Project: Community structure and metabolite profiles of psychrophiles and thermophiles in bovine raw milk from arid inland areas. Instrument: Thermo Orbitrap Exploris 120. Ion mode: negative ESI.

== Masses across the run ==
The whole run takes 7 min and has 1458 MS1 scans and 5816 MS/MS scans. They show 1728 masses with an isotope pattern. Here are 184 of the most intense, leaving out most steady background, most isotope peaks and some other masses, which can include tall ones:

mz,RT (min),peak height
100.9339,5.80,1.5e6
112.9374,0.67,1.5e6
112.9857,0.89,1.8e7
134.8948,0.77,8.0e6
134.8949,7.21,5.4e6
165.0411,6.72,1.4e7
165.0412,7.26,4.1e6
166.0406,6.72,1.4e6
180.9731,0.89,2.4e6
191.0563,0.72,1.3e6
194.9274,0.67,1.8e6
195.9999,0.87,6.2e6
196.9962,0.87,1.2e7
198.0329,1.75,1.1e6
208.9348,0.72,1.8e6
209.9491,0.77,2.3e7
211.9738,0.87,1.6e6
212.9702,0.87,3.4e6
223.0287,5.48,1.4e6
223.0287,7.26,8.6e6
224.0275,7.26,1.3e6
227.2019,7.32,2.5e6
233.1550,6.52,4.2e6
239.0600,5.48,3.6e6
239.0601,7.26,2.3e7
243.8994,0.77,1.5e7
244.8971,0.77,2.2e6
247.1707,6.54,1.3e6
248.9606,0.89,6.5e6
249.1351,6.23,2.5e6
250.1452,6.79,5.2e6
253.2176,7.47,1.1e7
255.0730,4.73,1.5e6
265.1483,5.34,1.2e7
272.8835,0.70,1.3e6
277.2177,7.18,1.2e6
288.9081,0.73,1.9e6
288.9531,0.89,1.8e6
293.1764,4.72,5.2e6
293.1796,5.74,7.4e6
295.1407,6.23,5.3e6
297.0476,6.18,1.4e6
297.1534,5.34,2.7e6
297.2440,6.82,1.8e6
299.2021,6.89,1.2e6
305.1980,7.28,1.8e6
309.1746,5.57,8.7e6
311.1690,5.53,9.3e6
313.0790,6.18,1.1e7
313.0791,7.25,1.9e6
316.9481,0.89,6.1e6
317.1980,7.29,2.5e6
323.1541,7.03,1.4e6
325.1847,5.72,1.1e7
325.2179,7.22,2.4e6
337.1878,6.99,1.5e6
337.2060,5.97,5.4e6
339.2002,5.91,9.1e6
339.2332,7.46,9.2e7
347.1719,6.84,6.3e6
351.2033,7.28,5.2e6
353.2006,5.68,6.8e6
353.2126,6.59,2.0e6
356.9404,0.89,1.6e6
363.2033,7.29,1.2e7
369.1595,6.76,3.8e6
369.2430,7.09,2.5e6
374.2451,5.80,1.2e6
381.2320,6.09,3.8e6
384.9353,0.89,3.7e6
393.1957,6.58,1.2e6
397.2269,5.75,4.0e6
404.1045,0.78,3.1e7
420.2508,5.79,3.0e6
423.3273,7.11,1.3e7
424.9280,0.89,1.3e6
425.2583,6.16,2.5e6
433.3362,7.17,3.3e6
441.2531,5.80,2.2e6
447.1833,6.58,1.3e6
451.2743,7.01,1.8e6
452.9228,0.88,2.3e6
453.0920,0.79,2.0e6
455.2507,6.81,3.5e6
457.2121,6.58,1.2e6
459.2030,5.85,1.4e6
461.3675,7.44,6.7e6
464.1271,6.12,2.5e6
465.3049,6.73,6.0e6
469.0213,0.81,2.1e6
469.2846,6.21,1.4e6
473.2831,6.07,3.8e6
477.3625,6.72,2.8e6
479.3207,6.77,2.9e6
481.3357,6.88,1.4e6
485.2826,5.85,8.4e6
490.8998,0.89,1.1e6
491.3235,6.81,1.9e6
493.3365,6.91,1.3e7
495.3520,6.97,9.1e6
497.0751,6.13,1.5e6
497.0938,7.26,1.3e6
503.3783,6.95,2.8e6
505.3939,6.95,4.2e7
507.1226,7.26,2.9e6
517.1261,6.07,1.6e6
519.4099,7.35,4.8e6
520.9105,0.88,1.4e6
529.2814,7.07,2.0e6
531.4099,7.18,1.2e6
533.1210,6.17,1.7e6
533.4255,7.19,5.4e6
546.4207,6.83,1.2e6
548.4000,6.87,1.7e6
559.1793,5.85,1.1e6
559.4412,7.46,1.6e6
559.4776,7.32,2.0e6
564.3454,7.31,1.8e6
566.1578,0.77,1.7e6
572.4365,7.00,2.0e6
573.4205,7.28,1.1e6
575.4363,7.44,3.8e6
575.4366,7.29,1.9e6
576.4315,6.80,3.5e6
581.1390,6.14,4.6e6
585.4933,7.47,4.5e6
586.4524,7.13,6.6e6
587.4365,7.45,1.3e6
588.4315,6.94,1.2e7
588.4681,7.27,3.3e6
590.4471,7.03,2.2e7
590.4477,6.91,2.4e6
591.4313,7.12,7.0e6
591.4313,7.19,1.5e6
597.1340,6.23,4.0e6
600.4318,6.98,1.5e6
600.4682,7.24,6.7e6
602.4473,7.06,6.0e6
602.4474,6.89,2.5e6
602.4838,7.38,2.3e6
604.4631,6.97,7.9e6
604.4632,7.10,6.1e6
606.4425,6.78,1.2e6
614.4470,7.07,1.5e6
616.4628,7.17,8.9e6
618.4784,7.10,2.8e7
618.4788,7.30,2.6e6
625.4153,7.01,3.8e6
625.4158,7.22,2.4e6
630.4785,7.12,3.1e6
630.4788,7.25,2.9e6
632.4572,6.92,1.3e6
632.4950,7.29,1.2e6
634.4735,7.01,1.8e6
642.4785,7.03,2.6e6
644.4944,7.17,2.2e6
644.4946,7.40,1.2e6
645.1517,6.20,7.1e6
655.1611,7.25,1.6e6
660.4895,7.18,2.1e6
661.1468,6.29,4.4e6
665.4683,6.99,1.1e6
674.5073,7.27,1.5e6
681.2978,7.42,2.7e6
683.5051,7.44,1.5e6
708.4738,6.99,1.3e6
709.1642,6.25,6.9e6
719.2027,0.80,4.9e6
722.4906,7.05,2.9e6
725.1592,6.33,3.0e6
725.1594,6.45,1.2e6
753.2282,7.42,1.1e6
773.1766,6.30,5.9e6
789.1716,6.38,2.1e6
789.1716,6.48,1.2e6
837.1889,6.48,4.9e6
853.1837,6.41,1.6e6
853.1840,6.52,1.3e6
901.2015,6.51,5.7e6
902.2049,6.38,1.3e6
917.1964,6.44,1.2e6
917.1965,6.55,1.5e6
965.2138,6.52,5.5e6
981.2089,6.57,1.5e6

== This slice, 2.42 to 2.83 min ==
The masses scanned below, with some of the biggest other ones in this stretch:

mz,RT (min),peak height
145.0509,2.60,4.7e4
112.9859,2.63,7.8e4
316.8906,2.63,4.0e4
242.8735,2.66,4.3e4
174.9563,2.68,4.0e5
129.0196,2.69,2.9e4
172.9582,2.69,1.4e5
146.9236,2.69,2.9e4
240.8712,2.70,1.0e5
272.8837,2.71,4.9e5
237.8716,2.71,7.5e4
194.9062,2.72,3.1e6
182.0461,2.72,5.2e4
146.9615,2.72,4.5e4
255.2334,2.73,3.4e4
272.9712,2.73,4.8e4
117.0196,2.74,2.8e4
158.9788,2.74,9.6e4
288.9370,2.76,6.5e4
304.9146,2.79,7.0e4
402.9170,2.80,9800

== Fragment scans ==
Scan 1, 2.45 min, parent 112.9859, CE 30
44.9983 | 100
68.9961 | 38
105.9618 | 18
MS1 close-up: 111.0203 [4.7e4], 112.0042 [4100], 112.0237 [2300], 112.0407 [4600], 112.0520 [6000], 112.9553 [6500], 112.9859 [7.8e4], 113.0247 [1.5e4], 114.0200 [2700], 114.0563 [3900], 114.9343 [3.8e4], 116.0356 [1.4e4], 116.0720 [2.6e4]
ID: Ion C2F3O2-, likely [M-H]- of C2HF3O2; structure open. Much of the strong signal is not assigned to this ion.

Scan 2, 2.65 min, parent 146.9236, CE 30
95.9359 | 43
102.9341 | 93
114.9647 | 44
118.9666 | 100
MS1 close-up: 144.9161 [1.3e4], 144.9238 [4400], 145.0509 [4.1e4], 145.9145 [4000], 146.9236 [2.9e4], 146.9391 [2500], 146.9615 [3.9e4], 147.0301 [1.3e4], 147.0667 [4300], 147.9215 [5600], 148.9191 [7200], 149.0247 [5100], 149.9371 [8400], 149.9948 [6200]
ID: Likely inorganic or metal-containing ion. Confidence 0.65. The spectrum may be mixed.

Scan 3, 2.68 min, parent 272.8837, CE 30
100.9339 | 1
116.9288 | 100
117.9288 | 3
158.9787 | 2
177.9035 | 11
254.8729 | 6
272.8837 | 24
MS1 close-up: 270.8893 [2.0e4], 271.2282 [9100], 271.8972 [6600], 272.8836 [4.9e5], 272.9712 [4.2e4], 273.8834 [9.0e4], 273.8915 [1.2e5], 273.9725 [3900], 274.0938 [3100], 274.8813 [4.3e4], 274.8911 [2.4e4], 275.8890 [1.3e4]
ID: Likely inorganic or metal-containing ion. Confidence 0.80.

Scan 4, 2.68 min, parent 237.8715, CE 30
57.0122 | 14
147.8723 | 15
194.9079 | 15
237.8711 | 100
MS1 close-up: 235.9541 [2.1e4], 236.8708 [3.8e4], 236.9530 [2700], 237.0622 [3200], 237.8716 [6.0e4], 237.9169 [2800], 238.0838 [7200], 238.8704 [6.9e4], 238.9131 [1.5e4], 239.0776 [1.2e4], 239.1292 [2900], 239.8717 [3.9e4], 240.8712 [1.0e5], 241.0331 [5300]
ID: Likely inorganic or metal-containing ion. This scan alone may not settle the call. Confidence 0.78.

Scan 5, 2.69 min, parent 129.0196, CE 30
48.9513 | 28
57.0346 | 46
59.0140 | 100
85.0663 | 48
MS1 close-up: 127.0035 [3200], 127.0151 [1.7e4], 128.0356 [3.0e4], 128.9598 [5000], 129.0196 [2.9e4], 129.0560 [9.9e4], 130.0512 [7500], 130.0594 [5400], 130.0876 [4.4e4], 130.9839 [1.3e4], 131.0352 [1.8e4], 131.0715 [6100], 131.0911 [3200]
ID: Ion C5H5O4-, likely [M-H]- of C5H6O4; structure open. Confidence 0.71. The spectrum may be mixed.
Annotated peaks: 57.0346 C3H5O- (C2O3 lost); 59.0140 C2H3O2- (C3H2O2 lost)

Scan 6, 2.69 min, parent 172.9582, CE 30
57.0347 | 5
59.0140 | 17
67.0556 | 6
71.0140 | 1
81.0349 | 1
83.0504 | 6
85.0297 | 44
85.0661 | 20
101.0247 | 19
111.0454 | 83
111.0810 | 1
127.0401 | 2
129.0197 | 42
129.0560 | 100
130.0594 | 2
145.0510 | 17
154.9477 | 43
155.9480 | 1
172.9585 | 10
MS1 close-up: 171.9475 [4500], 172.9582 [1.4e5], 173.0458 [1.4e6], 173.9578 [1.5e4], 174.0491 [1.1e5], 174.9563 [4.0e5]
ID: Precursor loses H2O to 154.9477. No formula scored well. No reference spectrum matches. The spectrum may be mixed.

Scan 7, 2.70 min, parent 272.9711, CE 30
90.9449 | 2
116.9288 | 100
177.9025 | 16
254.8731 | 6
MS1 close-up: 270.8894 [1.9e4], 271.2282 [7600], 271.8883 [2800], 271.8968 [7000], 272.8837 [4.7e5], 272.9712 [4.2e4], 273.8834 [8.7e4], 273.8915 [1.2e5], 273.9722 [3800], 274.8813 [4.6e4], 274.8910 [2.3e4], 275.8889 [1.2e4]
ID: Likely inorganic or metal-containing ion. Confidence 0.80. The spectrum may be mixed.

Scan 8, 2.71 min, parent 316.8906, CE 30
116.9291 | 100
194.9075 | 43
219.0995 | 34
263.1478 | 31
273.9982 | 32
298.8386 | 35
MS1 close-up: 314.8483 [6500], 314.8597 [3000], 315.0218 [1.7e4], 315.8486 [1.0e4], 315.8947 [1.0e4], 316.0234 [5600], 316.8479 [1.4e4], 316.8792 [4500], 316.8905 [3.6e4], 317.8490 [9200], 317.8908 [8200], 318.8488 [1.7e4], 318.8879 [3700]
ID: Likely inorganic or metal-containing ion. Confidence 0.80.

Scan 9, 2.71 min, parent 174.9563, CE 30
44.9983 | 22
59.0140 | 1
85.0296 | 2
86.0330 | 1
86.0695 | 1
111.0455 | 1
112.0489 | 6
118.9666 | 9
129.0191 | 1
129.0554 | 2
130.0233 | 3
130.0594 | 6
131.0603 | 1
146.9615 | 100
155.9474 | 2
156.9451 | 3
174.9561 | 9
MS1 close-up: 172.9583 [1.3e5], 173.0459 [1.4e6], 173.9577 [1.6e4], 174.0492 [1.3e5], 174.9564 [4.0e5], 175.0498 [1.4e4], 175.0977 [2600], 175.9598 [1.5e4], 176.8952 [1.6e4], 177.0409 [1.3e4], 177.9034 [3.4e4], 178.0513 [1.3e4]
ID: Likely inorganic or metal-containing ion. This scan alone may not settle the call. Confidence 0.78.

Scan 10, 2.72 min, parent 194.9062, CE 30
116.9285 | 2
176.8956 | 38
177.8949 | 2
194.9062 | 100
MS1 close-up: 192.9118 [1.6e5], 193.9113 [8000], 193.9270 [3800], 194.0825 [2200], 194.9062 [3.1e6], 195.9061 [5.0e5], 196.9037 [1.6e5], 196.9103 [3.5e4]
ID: Likely inorganic or metal-containing ion. Confidence 0.80.

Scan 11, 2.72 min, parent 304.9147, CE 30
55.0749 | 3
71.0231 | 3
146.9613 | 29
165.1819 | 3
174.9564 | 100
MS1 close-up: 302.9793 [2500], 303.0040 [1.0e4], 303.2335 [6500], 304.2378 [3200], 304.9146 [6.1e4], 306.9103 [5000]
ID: Likely inorganic or metal-containing ion. Confidence 0.65.

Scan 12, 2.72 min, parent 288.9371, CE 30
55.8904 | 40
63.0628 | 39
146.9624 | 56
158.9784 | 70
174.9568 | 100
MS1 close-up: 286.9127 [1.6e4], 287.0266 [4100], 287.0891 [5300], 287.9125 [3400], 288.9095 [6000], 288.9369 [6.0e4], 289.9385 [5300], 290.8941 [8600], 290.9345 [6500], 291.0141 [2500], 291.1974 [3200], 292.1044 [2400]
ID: Likely inorganic or metal-containing ion. Confidence 0.65.

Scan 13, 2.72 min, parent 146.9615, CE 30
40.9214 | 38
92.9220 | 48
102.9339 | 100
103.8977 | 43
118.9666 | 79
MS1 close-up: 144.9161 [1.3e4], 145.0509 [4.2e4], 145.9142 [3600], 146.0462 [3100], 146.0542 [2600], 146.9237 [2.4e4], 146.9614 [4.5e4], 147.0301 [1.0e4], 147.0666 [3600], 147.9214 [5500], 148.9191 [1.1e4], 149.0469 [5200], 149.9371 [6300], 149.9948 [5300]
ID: Likely inorganic or metal-containing ion. Confidence 0.65.

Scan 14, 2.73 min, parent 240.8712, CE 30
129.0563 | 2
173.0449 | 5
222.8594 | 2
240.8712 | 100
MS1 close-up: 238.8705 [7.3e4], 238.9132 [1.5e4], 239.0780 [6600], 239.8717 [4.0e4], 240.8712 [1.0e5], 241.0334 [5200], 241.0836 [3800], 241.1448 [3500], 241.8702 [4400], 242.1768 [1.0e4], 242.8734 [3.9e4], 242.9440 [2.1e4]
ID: Likely inorganic or metal-containing ion. This scan alone may not settle the call. Confidence 0.78.

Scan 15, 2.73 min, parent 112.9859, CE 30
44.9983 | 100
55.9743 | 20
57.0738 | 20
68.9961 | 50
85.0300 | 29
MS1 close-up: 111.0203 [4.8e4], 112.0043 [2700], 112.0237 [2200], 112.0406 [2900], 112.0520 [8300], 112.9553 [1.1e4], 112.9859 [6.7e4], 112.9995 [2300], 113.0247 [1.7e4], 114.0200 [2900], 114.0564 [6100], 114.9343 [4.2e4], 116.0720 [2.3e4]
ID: Ion C2F3O2-, likely [M-H]- of C2HF3O2; structure open. Much of the strong signal is not assigned to this ion.

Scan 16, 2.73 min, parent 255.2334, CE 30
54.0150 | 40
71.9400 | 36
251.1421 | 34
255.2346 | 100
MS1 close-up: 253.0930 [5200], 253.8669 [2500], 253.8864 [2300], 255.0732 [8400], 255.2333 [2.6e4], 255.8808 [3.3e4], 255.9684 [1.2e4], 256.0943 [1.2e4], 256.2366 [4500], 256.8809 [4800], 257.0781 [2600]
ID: Best ion formula, uncertain: C16H31O2-. Much of the strong signal is not assigned to this ion. The spectrum may be mixed.

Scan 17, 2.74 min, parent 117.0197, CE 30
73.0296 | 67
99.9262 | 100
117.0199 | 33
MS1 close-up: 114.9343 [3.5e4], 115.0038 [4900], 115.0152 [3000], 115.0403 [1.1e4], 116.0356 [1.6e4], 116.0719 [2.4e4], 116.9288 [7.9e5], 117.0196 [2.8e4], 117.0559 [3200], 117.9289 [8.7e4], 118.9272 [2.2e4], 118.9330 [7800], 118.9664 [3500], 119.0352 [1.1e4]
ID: Likely Succinic acid, O=C(O)CCC(=O)O (C4H6O4, [M-H]-). The spectrum may be mixed.

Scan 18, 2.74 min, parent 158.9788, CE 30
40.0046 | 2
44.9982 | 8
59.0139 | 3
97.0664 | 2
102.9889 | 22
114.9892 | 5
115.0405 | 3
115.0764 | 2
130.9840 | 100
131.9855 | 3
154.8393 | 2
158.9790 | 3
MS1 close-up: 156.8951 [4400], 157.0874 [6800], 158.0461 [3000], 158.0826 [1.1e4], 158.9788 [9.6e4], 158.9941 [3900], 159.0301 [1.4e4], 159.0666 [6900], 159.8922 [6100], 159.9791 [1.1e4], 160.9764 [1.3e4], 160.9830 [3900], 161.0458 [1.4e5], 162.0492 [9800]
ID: Reads as magnesium adduct ion (MgC3H3O6-). Confidence 0.86.

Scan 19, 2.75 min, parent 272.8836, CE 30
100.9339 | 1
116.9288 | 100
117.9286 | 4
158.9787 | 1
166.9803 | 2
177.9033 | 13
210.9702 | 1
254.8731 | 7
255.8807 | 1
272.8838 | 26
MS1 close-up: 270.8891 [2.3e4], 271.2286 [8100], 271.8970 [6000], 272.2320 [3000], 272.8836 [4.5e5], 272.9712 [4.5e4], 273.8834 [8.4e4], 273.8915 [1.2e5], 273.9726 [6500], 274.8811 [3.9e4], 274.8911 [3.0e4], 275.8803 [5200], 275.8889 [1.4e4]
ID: Likely inorganic or metal-containing ion. Confidence 0.80.

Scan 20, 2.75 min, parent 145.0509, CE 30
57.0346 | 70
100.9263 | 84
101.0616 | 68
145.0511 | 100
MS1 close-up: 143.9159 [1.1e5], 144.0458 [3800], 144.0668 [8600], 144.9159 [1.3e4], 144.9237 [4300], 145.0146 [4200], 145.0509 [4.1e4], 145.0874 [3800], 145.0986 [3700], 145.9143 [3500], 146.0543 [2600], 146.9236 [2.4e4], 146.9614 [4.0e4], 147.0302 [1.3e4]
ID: Composition C6H9O4-; not identified further. Confidence 0.98.
Annotated peaks: 57.0346 C3H5O- (C3H4O3 lost); 101.0616 C5H9O2- (CO2 lost); 145.0511 C6H9O4- (precursor)

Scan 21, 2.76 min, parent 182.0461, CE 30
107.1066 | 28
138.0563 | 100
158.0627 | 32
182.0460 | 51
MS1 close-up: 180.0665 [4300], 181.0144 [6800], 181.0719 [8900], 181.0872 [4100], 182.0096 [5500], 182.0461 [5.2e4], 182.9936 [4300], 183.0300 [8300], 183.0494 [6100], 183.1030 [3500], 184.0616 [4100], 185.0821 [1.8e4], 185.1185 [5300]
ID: Ion C8H8NO4-, likely [M-H]- of C8H9NO4; structure open. Confidence 0.92.
Annotated peaks: 138.0563 C7H8NO2- (CO2 lost); 182.0460 C8H8NO4- (precursor)

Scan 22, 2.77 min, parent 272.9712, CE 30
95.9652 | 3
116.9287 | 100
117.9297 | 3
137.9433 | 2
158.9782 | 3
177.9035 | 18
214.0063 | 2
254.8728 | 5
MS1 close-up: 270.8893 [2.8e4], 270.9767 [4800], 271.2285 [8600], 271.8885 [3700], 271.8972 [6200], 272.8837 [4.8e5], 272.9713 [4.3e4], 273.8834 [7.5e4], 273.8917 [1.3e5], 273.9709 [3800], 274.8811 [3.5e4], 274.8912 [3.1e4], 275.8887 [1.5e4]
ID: Likely inorganic or metal-containing ion. Confidence 0.80. The spectrum may be mixed.

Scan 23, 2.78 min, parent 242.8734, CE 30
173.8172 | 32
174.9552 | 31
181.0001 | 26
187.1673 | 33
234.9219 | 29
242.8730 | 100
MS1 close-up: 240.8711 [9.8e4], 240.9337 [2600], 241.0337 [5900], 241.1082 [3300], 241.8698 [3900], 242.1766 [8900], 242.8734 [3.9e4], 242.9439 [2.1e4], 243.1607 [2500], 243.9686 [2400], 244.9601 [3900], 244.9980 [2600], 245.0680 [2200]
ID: Likely inorganic or metal-containing ion. Confidence 0.65.

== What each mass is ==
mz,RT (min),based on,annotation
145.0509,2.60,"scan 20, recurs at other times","C6H9O4- (perhaps background, or a peak's tail)"
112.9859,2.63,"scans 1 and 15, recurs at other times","probably C2HF3O2 [M-H]- (the spectrum may be mixed) (perhaps background, or a peak's tail)"
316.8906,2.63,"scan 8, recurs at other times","probably an inorganic or metal-containing ion (perhaps background, or a peak's tail)"
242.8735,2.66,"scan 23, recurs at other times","probably an inorganic or metal-containing ion (perhaps background, or a peak's tail)"
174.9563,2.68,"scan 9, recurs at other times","probably an inorganic or metal-containing ion (perhaps background, or a peak's tail)"
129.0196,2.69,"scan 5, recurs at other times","probably C5H6O4 [M-H]- (the spectrum may be mixed) (perhaps background, or a peak's tail)"
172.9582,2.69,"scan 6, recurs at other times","no label (perhaps background, or a peak's tail)"
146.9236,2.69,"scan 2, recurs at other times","probably an inorganic or metal-containing ion (perhaps background, or a peak's tail)"
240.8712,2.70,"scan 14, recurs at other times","probably an inorganic or metal-containing ion (perhaps background, or a peak's tail)"
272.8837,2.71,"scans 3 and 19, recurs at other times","probably an inorganic or metal-containing ion (perhaps background, or a peak's tail)"
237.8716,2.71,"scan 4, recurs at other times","probably an inorganic or metal-containing ion (perhaps background, or a peak's tail)"
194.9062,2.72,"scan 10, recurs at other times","probably an inorganic or metal-containing ion (perhaps background, or a peak's tail)"
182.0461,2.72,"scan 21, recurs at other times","probably C8H9NO4 [M-H]- (perhaps background, or a peak's tail)"
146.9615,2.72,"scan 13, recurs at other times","probably an inorganic or metal-containing ion (perhaps background, or a peak's tail)"
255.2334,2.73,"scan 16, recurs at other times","tentatively C16H31O2- (the spectrum may be mixed) (perhaps background, or a peak's tail)"
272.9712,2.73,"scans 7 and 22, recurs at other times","probably an inorganic or metal-containing ion (perhaps background, or a peak's tail)"
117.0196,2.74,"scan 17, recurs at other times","likely Succinic acid, C4H6O4 [M-H]- (the spectrum may be mixed) (perhaps background, or a peak's tail)"
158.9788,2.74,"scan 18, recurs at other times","probably a magnesium adduct ion (perhaps background, or a peak's tail)"
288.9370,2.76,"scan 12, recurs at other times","probably an inorganic or metal-containing ion (perhaps background, or a peak's tail)"
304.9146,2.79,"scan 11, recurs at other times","probably an inorganic or metal-containing ion (perhaps background, or a peak's tail)"
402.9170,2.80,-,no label